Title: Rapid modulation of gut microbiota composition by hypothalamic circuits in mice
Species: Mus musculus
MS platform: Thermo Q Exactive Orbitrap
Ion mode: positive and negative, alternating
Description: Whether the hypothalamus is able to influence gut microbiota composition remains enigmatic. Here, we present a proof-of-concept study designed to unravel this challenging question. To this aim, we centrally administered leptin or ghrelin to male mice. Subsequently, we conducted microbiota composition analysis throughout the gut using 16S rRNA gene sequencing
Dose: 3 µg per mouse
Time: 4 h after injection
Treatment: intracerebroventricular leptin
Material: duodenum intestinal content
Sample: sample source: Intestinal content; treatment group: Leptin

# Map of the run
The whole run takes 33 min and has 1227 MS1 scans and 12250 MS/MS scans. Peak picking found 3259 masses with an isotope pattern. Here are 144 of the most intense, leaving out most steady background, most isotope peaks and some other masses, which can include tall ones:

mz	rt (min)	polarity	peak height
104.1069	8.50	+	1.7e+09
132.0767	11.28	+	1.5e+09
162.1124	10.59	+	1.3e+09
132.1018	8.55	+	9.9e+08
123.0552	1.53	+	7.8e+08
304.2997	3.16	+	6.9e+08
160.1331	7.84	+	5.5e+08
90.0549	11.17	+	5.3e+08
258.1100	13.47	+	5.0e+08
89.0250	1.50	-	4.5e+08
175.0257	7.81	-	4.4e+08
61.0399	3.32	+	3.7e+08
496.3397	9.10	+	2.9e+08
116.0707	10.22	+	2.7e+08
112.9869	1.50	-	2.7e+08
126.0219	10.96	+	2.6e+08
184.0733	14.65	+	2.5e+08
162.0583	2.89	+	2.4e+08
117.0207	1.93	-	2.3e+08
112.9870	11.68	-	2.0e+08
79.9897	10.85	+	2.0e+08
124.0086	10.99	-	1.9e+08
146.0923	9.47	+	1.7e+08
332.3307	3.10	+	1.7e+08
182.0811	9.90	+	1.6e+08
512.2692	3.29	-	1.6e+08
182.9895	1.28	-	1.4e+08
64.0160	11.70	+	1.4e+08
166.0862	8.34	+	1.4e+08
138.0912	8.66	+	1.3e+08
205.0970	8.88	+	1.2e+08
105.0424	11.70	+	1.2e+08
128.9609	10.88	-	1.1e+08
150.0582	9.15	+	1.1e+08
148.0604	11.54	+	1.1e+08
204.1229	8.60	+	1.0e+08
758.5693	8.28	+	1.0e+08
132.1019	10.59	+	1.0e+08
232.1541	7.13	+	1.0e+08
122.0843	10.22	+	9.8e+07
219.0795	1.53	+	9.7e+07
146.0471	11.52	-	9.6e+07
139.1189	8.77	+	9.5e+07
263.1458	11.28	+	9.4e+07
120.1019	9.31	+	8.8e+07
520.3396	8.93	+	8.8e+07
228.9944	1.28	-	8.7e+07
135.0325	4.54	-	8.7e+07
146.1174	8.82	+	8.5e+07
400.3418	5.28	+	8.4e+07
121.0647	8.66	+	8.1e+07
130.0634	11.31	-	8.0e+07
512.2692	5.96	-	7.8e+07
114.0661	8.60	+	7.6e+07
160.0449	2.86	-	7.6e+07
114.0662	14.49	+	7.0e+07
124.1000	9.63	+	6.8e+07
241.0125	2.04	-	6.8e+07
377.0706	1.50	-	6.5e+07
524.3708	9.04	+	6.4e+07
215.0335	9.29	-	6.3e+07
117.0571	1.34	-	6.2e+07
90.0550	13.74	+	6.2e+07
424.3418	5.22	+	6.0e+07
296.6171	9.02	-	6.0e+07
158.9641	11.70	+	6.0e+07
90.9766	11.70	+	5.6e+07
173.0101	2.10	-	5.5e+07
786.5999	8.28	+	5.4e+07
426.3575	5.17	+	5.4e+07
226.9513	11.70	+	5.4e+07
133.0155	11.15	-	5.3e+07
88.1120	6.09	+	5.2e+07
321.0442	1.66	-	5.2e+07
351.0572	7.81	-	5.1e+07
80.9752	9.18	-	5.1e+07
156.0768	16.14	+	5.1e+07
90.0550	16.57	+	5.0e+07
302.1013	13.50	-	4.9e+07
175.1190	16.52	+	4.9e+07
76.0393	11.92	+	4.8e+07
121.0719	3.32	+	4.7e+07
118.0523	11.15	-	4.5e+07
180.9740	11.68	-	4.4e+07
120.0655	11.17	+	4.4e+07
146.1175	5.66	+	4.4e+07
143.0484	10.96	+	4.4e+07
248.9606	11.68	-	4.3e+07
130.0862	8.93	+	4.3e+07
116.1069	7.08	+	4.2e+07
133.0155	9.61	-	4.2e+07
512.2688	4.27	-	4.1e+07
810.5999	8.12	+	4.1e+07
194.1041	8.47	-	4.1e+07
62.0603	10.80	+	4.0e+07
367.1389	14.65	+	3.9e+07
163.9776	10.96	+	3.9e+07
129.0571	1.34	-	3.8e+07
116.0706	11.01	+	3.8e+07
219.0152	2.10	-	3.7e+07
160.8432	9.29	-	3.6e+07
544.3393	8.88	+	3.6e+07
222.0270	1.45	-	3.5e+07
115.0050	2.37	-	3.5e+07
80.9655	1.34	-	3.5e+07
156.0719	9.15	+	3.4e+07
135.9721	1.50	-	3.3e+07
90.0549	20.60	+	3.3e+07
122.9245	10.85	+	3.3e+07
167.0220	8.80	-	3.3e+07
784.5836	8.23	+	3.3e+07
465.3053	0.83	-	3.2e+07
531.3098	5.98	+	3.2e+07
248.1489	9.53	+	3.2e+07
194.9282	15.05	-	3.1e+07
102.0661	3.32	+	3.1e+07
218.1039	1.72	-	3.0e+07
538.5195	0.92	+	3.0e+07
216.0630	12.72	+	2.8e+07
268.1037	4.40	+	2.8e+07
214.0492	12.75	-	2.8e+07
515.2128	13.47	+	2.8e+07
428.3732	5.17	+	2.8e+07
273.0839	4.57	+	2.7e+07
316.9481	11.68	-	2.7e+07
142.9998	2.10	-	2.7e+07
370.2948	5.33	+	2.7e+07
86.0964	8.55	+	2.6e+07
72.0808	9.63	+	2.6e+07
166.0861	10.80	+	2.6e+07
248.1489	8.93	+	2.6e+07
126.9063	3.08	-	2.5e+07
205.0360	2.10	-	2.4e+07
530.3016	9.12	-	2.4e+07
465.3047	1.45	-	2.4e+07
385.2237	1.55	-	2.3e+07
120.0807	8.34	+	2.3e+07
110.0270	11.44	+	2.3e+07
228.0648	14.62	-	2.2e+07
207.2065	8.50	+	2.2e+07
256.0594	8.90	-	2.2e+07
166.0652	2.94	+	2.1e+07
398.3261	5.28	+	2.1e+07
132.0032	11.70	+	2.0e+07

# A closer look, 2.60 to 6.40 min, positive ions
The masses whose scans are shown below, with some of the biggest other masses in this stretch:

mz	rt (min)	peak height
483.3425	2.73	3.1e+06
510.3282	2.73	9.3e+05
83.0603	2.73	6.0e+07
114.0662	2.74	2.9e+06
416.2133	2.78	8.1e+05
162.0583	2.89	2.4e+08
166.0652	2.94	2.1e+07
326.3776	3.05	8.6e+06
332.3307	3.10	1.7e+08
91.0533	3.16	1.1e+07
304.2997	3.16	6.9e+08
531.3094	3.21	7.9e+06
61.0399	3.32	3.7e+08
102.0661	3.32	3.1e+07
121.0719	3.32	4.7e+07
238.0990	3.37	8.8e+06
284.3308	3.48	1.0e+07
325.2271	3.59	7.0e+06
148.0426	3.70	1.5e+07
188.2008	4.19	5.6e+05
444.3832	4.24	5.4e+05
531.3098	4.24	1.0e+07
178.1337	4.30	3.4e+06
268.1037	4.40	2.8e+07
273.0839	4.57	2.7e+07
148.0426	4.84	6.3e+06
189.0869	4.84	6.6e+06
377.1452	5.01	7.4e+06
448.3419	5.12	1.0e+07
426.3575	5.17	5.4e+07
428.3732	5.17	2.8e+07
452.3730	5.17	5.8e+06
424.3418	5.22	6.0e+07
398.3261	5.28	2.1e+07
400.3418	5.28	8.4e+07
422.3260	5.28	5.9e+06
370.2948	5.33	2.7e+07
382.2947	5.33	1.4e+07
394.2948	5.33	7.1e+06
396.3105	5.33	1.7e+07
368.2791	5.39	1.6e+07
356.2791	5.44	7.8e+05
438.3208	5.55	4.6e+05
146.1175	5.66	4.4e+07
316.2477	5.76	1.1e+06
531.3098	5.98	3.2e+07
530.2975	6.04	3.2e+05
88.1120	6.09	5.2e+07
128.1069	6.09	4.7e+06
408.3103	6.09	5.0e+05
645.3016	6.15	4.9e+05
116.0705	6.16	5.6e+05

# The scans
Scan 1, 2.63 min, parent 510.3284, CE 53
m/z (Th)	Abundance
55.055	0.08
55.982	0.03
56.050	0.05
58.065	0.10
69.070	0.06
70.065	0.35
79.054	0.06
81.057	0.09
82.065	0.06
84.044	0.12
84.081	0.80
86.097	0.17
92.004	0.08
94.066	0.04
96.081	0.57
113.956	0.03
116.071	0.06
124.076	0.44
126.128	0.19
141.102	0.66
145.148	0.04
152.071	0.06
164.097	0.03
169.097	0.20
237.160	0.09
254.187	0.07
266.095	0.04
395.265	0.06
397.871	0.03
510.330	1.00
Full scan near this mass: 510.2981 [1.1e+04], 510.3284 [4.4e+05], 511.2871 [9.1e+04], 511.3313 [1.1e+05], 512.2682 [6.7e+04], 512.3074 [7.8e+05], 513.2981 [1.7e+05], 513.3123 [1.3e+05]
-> Low-mass fragments fit 169.097 C8H13N2O2+, 152.071 C8H10NO2+, 141.102 C7H13N2O+, 126.128 C8H16N+, 124.076 C7H10NO+, 116.071 C5H10NO2+, 96.081 C6H10N+, 86.097 C5H12N+, 84.081 C5H10N+, 84.044 C4H6NO+, 82.065 C5H8N+, 79.054 C6H7+, 70.065 C4H8N+, 69.070 C5H9+, 58.065 C3H8N+, 56.050 C3H6N+, 55.055 C4H7+. Tentative formulas, best first: C25H44N5O6+, score 0.33.

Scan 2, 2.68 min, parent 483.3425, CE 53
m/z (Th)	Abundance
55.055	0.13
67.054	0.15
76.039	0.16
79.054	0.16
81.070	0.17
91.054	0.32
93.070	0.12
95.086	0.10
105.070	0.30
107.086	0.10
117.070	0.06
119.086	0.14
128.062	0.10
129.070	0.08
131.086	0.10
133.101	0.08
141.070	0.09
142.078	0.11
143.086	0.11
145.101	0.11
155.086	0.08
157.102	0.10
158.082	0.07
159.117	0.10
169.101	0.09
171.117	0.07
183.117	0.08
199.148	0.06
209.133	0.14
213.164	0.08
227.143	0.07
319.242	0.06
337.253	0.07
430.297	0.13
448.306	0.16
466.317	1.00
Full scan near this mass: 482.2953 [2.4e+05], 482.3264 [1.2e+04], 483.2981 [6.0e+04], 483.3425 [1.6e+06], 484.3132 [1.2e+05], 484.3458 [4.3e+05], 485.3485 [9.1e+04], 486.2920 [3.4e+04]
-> [M+NH4]+ of C26H43NO6; probably glycocholic acid, CC(CCC(=O)NCC(=O)O)C1CCC2C3C(O)CC4CC(O)CCC4(C)C3CC(O)C12C or a near isomer. (p = 0.82).
Peak formulas, by exact mass:
  55.055 = C4H7+
  67.054 = C5H7+
  76.039 = C2H6NO2+
  79.054 = C6H7+
  81.070 = C6H9+
  91.054 = C7H7+
  93.070 = C7H9+
  95.086 = C7H11+
  105.070 = C8H9+
  107.086 = C8H11+
  117.070 = C9H9+
  119.086 = C9H11+
  128.062 = C10H8+•
  129.070 = C10H9+
  131.086 = C10H11+
  133.101 = C10H13+
  141.070 = C11H9+
  142.078 = C11H10+•
  143.086 = C11H11+
  145.101 = C11H13+
  155.086 = C12H11+
  157.102 = C12H13+
  158.082 = C7H12NO3+
  159.117 = C12H15+
  169.101 = C13H13+
  171.117 = C13H15+
  183.117 = C14H15+
  199.148 = C15H19+
  209.133 = C16H17+
  213.164 = C16H21+
  227.143 = C16H19O+
  319.242 = C24H31+
  337.253 = C24H33O+
  430.297 = C26H40NO4+
  448.306 = C26H42NO5+
  466.317 = C26H44NO6+
Possible structures for C26H43NO6 [M+NH4]+ (probability):
  16% glycocholic acid, CC(CCC(=O)NCC(=O)O)C1CCC2C3C(O)CC4CC(O)CCC4(C)C3CC(O)C12C
  15% CC(CCC(=O)O)C1CCC2C3C(O)CC4CC(NCC(=O)O)CCC4(C)C3CC(O)C12C
  3% glycohyocholic acid, CC(CCC(=O)NCC(=O)O)C1CCC2C3C(O)C(O)C4CC(O)CCC4(C)C3CCC12C
  66% something else

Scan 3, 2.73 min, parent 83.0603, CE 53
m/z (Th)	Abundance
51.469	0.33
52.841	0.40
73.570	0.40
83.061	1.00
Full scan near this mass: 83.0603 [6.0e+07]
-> Ion formula C4H7N2+; adduct and structure open. This scan alone may not settle the call. Some main peaks are unassigned, so the spectrum may be mixed.

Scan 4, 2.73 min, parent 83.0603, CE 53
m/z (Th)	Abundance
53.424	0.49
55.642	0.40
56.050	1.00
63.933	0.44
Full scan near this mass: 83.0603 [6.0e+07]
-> Ion formula C4H7N2+; adduct and structure open. This scan alone may not settle the call. Some main peaks are unassigned, so the spectrum may be mixed.

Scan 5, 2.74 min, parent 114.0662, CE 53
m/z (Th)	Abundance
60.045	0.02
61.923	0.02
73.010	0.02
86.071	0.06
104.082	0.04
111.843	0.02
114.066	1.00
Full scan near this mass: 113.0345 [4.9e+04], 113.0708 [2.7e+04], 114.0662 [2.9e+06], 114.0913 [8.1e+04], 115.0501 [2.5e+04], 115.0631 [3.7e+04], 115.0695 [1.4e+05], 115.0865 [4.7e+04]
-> Best ion formula, uncertain: C4H8N3O+.

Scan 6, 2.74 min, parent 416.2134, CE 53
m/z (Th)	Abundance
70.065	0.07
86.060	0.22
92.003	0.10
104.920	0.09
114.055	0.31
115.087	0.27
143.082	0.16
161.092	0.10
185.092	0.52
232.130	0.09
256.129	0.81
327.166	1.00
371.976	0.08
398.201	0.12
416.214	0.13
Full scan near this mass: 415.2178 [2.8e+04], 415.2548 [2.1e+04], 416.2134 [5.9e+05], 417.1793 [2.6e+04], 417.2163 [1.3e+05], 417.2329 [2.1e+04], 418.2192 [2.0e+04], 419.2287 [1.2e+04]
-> C17H30N5O7+; most likely C17H29N5O7 as [M+H]+. No structure assigned. (p = 0.73).
Peak formulas, by exact mass:
  70.065 = C4H8N+
  86.060 = C4H8NO+
  114.055 = C5H8NO2+
  115.087 = C5H11N2O+
  143.082 = C6H11N2O2+
  161.092 = C6H13N2O3+
  185.092 = C8H13N2O3+
  232.130 = C9H18N3O4+
  256.129 = C11H18N3O4+
  327.166 = C14H23N4O5+
  416.214 = C17H30N5O7+ precursor

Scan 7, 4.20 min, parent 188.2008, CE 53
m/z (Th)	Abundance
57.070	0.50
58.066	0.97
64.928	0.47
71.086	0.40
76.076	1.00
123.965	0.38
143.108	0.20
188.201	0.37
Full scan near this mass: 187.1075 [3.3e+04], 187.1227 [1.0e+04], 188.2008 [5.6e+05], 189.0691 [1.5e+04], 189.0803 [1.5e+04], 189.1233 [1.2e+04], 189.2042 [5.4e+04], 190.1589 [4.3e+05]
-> C11H26NO+; most likely C11H25NO as [M+H]+. No structure assigned. (p = 0.97). Likely class: Organonitrogen compounds.
Peak formulas, by exact mass:
  57.070 = C4H9+
  58.066 = C3H8N+
  71.086 = C5H11+
  76.076 = C3H10NO+
  188.201 = C11H26NO+ precursor

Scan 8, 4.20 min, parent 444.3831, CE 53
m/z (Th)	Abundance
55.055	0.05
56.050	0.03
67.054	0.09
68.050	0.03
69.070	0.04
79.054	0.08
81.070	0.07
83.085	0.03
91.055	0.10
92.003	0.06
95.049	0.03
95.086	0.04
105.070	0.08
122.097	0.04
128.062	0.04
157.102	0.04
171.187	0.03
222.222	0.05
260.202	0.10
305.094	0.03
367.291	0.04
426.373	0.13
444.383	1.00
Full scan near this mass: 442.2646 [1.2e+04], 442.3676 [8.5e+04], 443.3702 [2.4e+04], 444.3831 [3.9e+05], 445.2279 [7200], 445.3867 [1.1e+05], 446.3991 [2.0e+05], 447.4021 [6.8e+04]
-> Ion formula C29H50NO2+; adduct and structure open. (p = 0.91).
Peak formulas, by exact mass:
  55.055 = C4H7+
  56.050 = C3H6N+
  67.054 = C5H7+
  68.050 = C4H6N+
  69.070 = C5H9+
  79.054 = C6H7+
  81.070 = C6H9+
  83.085 = C6H11+
  91.055 = C7H7+
  95.049 = C6H7O+
  95.086 = C7H11+
  105.070 = C8H9+
  122.097 = C8H12N+
  128.062 = C10H8+•
  157.102 = C12H13+
  222.222 = C15H28N+
  260.202 = C17H26NO+
  426.373 = C29H48NO+
  444.383 = C29H50NO2+ precursor

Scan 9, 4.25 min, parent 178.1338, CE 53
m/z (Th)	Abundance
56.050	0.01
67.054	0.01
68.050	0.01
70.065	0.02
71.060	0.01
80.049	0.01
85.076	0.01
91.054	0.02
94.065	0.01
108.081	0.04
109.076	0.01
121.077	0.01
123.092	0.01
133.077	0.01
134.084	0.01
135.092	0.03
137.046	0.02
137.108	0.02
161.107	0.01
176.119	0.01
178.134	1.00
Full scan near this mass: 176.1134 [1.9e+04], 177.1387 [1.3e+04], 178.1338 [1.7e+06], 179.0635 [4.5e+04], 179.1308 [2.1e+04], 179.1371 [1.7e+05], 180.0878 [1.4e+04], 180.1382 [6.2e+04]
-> Ion formula C10H16N3+; adduct and structure open. (p = 1.00).
Peak formulas, by exact mass:
  56.050 = C3H6N+
  67.054 = C5H7+
  68.050 = C4H6N+
  70.065 = C4H8N+
  71.060 = C3H7N2+
  80.049 = C5H6N+
  85.076 = C4H9N2+
  91.054 = C7H7+
  94.065 = C6H8N+
  108.081 = C7H10N+
  109.076 = C6H9N2+
  121.077 = C7H9N2+
  123.092 = C7H11N2+
  133.077 = C8H9N2+
  134.084 = C8H10N2+•
  135.092 = C8H11N2+
  137.108 = C8H13N2+
  161.107 = C10H13N2+
  178.134 = C10H16N3+ precursor

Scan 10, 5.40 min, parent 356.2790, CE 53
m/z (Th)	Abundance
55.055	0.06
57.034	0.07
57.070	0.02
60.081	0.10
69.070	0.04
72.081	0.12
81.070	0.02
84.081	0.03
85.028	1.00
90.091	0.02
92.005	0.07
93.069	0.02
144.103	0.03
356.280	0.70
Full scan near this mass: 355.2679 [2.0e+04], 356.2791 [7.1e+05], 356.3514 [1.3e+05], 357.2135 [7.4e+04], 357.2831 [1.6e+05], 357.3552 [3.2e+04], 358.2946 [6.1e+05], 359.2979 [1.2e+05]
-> Ion formula C20H38NO4+; adduct and structure open. (p = 1.00). Likely class: Fatty Acyls.
Peak formulas, by exact mass:
  55.055 = C4H7+
  57.034 = C3H5O+
  60.081 = C3H10N+
  69.070 = C5H9+
  72.081 = C4H10N+
  85.028 = C4H5O2+
  356.280 = C20H38NO4+ precursor

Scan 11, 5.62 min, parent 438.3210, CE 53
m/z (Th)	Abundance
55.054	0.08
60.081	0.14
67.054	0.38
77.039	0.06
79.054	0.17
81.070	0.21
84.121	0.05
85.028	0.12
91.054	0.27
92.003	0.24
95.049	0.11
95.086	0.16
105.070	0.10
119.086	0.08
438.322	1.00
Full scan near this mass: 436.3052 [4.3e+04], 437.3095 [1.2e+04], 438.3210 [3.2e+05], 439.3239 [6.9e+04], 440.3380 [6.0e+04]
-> C25H44NO5+; most likely C25H43NO5 as [M+H]+. No structure assigned. (p = 0.86).
Peak formulas, by exact mass:
  55.054 = C4H7+
  60.081 = C3H10N+
  67.054 = C5H7+
  77.039 = C6H5+
  79.054 = C6H7+
  81.070 = C6H9+
  85.028 = C4H5O2+
  91.054 = C7H7+
  95.049 = C6H7O+
  95.086 = C7H11+
  105.070 = C8H9+
  119.086 = C9H11+
  438.322 = C25H44NO5+ precursor

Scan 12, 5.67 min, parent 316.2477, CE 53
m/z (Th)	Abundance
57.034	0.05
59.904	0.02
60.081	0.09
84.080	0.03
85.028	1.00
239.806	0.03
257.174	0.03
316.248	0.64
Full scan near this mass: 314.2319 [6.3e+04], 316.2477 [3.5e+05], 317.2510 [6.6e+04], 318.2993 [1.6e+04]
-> Level 3: CAR 10:0 | C17H33NO4 | [M+H]+.
Peak formulas, by exact mass:
  57.034 = C3H5O+
  60.081 = C3H10N+
  85.028 = C4H5O2+
  316.248 = C17H34NO4+ precursor

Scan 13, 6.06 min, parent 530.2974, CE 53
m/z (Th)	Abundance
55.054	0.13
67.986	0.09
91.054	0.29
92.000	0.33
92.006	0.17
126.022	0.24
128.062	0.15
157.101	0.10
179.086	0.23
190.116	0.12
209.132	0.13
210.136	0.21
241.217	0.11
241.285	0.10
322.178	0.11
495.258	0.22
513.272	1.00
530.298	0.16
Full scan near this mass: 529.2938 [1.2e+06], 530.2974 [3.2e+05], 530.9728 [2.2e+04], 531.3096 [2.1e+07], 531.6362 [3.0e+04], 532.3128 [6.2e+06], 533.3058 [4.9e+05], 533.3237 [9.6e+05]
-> Best ion formula, uncertain: C27H40N5O6+. (p = 0.55).
Peak formulas, by exact mass:
  55.054 = C4H7+
  91.054 = C7H7+
  92.000 = C4N2O+•
  128.062 = C10H8+•
  157.101 = C12H13+
  179.086 = C14H11+
  209.132 = C16H17+
  241.217 = C15H29O2+
  322.178 = C18H26O5+•
  513.272 = C27H37N4O6+
  530.298 = C27H40N5O6+ precursor

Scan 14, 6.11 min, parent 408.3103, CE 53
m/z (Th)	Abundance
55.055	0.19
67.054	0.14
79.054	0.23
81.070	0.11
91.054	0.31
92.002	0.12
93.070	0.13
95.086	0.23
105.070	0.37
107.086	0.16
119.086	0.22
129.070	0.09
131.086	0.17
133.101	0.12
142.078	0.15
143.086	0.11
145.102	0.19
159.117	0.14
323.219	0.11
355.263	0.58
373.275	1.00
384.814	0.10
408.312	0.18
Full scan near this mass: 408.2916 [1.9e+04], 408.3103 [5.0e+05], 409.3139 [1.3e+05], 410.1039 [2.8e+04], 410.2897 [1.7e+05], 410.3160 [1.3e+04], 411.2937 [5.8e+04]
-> Ion formula C24H42NO4+; adduct and structure open. (p = 1.00).
Peak formulas, by exact mass:
  55.055 = C4H7+
  67.054 = C5H7+
  79.054 = C6H7+
  81.070 = C6H9+
  91.054 = C7H7+
  93.070 = C7H9+
  95.086 = C7H11+
  105.070 = C8H9+
  107.086 = C8H11+
  119.086 = C9H11+
  129.070 = C10H9+
  131.086 = C10H11+
  133.101 = C10H13+
  142.078 = C11H10+•
  143.086 = C11H11+
  145.102 = C11H13+
  159.117 = C12H15+
  355.263 = C24H35O2+
  373.275 = C24H37O3+
  408.312 = C24H42NO4+ precursor

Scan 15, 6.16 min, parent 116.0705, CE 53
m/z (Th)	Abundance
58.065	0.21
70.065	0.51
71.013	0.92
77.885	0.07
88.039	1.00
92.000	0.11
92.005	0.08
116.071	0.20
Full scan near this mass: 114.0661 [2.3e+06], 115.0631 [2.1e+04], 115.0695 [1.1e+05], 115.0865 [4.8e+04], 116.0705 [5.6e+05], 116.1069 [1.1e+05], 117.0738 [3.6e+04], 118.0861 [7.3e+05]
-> Ion formula C5H10NO2+; adduct and structure open. May be an in-source fragment. (p = 1.00).
Peak formulas, by exact mass:
  58.065 = C3H8N+
  70.065 = C4H8N+
  71.013 = C3H3O2+
  88.039 = C3H6NO2+
  116.071 = C5H10NO2+ precursor

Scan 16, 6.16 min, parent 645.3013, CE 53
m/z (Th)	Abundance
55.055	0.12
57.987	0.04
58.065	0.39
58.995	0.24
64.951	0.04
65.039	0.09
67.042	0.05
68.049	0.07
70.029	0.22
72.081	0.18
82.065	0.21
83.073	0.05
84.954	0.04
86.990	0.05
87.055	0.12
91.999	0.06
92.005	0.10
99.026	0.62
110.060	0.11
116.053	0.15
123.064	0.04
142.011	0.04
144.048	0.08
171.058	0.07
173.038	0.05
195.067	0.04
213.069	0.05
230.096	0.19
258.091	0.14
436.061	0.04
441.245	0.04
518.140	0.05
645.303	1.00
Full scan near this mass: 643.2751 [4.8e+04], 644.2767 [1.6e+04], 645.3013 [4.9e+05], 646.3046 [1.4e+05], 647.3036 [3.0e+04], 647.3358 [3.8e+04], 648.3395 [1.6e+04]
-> Low-mass fragments fit 110.060 C6H8NO+, 87.055 C3H7N2O+, 82.065 C5H8N+, 72.081 C4H10N+, 70.029 C3H4NO+, 68.049 C4H6N+, 65.039 C5H5+, 58.065 C3H8N+, 55.055 C4H7+.

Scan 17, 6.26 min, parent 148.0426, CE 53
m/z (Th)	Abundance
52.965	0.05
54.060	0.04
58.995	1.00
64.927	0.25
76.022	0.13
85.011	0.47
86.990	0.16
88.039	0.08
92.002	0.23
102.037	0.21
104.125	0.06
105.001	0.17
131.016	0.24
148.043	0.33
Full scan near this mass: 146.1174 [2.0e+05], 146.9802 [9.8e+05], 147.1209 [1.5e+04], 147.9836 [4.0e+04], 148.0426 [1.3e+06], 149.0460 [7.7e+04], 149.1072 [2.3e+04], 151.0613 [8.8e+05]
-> Ion formula C5H10NO2S+; adduct and structure open. (p = 1.00). Likely class: Carboxylic acids and derivatives.
Peak formulas, by exact mass:
  58.995 = C2H3S+
  76.022 = C2H6NS+
  85.011 = C4H5S+
  86.990 = C3H3OS+
  88.039 = C3H6NO2+
  102.037 = C4H8NS+
  105.001 = C3H5O2S+
  131.016 = C5H7O2S+
  148.043 = C5H10NO2S+ precursor

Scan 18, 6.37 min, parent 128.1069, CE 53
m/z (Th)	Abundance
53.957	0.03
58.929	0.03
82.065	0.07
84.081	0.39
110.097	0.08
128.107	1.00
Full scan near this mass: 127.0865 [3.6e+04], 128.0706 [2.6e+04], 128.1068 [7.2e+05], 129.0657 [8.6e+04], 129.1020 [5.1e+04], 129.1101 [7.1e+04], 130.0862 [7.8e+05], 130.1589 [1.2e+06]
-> C7H14NO+; most likely C7H13NO as [M+H]+. No structure assigned. (p = 0.86).
Peak formulas, by exact mass:
  82.065 = C5H8N+
  84.081 = C5H10N+
  110.097 = C7H12N+
  128.107 = C7H14NO+ precursor

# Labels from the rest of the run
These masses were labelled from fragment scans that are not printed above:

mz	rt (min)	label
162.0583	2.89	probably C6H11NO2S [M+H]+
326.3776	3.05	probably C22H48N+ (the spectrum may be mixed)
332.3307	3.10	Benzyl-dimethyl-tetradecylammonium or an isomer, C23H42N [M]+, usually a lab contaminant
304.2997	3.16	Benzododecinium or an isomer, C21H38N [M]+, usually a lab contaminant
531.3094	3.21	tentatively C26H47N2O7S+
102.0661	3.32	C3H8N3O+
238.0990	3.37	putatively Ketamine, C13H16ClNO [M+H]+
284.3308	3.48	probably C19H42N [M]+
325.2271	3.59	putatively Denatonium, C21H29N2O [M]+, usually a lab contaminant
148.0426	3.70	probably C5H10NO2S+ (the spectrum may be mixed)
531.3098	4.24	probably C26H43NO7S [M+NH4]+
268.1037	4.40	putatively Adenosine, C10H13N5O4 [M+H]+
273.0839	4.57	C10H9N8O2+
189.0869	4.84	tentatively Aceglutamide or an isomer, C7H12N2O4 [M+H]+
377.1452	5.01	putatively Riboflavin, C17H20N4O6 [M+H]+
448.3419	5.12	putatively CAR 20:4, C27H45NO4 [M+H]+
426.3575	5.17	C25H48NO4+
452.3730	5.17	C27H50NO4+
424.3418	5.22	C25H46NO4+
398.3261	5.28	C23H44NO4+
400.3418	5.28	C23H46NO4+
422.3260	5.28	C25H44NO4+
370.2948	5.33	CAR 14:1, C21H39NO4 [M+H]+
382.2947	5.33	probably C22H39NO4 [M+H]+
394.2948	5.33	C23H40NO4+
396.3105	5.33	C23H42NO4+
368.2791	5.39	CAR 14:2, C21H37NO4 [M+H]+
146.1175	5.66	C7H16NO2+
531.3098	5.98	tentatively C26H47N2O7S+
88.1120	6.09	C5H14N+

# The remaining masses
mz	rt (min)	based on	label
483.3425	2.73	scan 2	likely glycocholic acid or an isomer, C26H43NO6 [M+NH4]+
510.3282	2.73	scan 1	unassigned
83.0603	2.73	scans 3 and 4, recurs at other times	probably C4H7N2+ (the spectrum may be mixed) (perhaps background, or a peak's tail)
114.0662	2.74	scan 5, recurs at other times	tentatively C4H8N3O+ (perhaps background, or a peak's tail)
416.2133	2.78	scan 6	probably C17H29N5O7 [M+H]+
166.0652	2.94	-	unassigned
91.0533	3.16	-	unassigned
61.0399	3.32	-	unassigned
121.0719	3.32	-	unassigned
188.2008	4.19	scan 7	probably C11H25NO [M+H]+
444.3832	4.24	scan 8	C29H50NO2+
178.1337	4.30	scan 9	C10H16N3+
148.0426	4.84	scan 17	C5H10NO2S+
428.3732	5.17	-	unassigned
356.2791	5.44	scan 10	C20H38NO4+
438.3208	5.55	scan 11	probably C25H43NO5 [M+H]+
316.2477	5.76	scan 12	CAR 10:0, C17H33NO4 [M+H]+
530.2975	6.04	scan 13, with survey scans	probably an isotope peak of 529.2939, and not the ion that its scan alone suggests
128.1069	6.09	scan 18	probably C7H13NO [M+H]+
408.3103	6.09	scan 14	C24H42NO4+
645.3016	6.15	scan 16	unassigned
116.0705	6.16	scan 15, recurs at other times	C5H10NO2+ (perhaps background, or a peak's tail)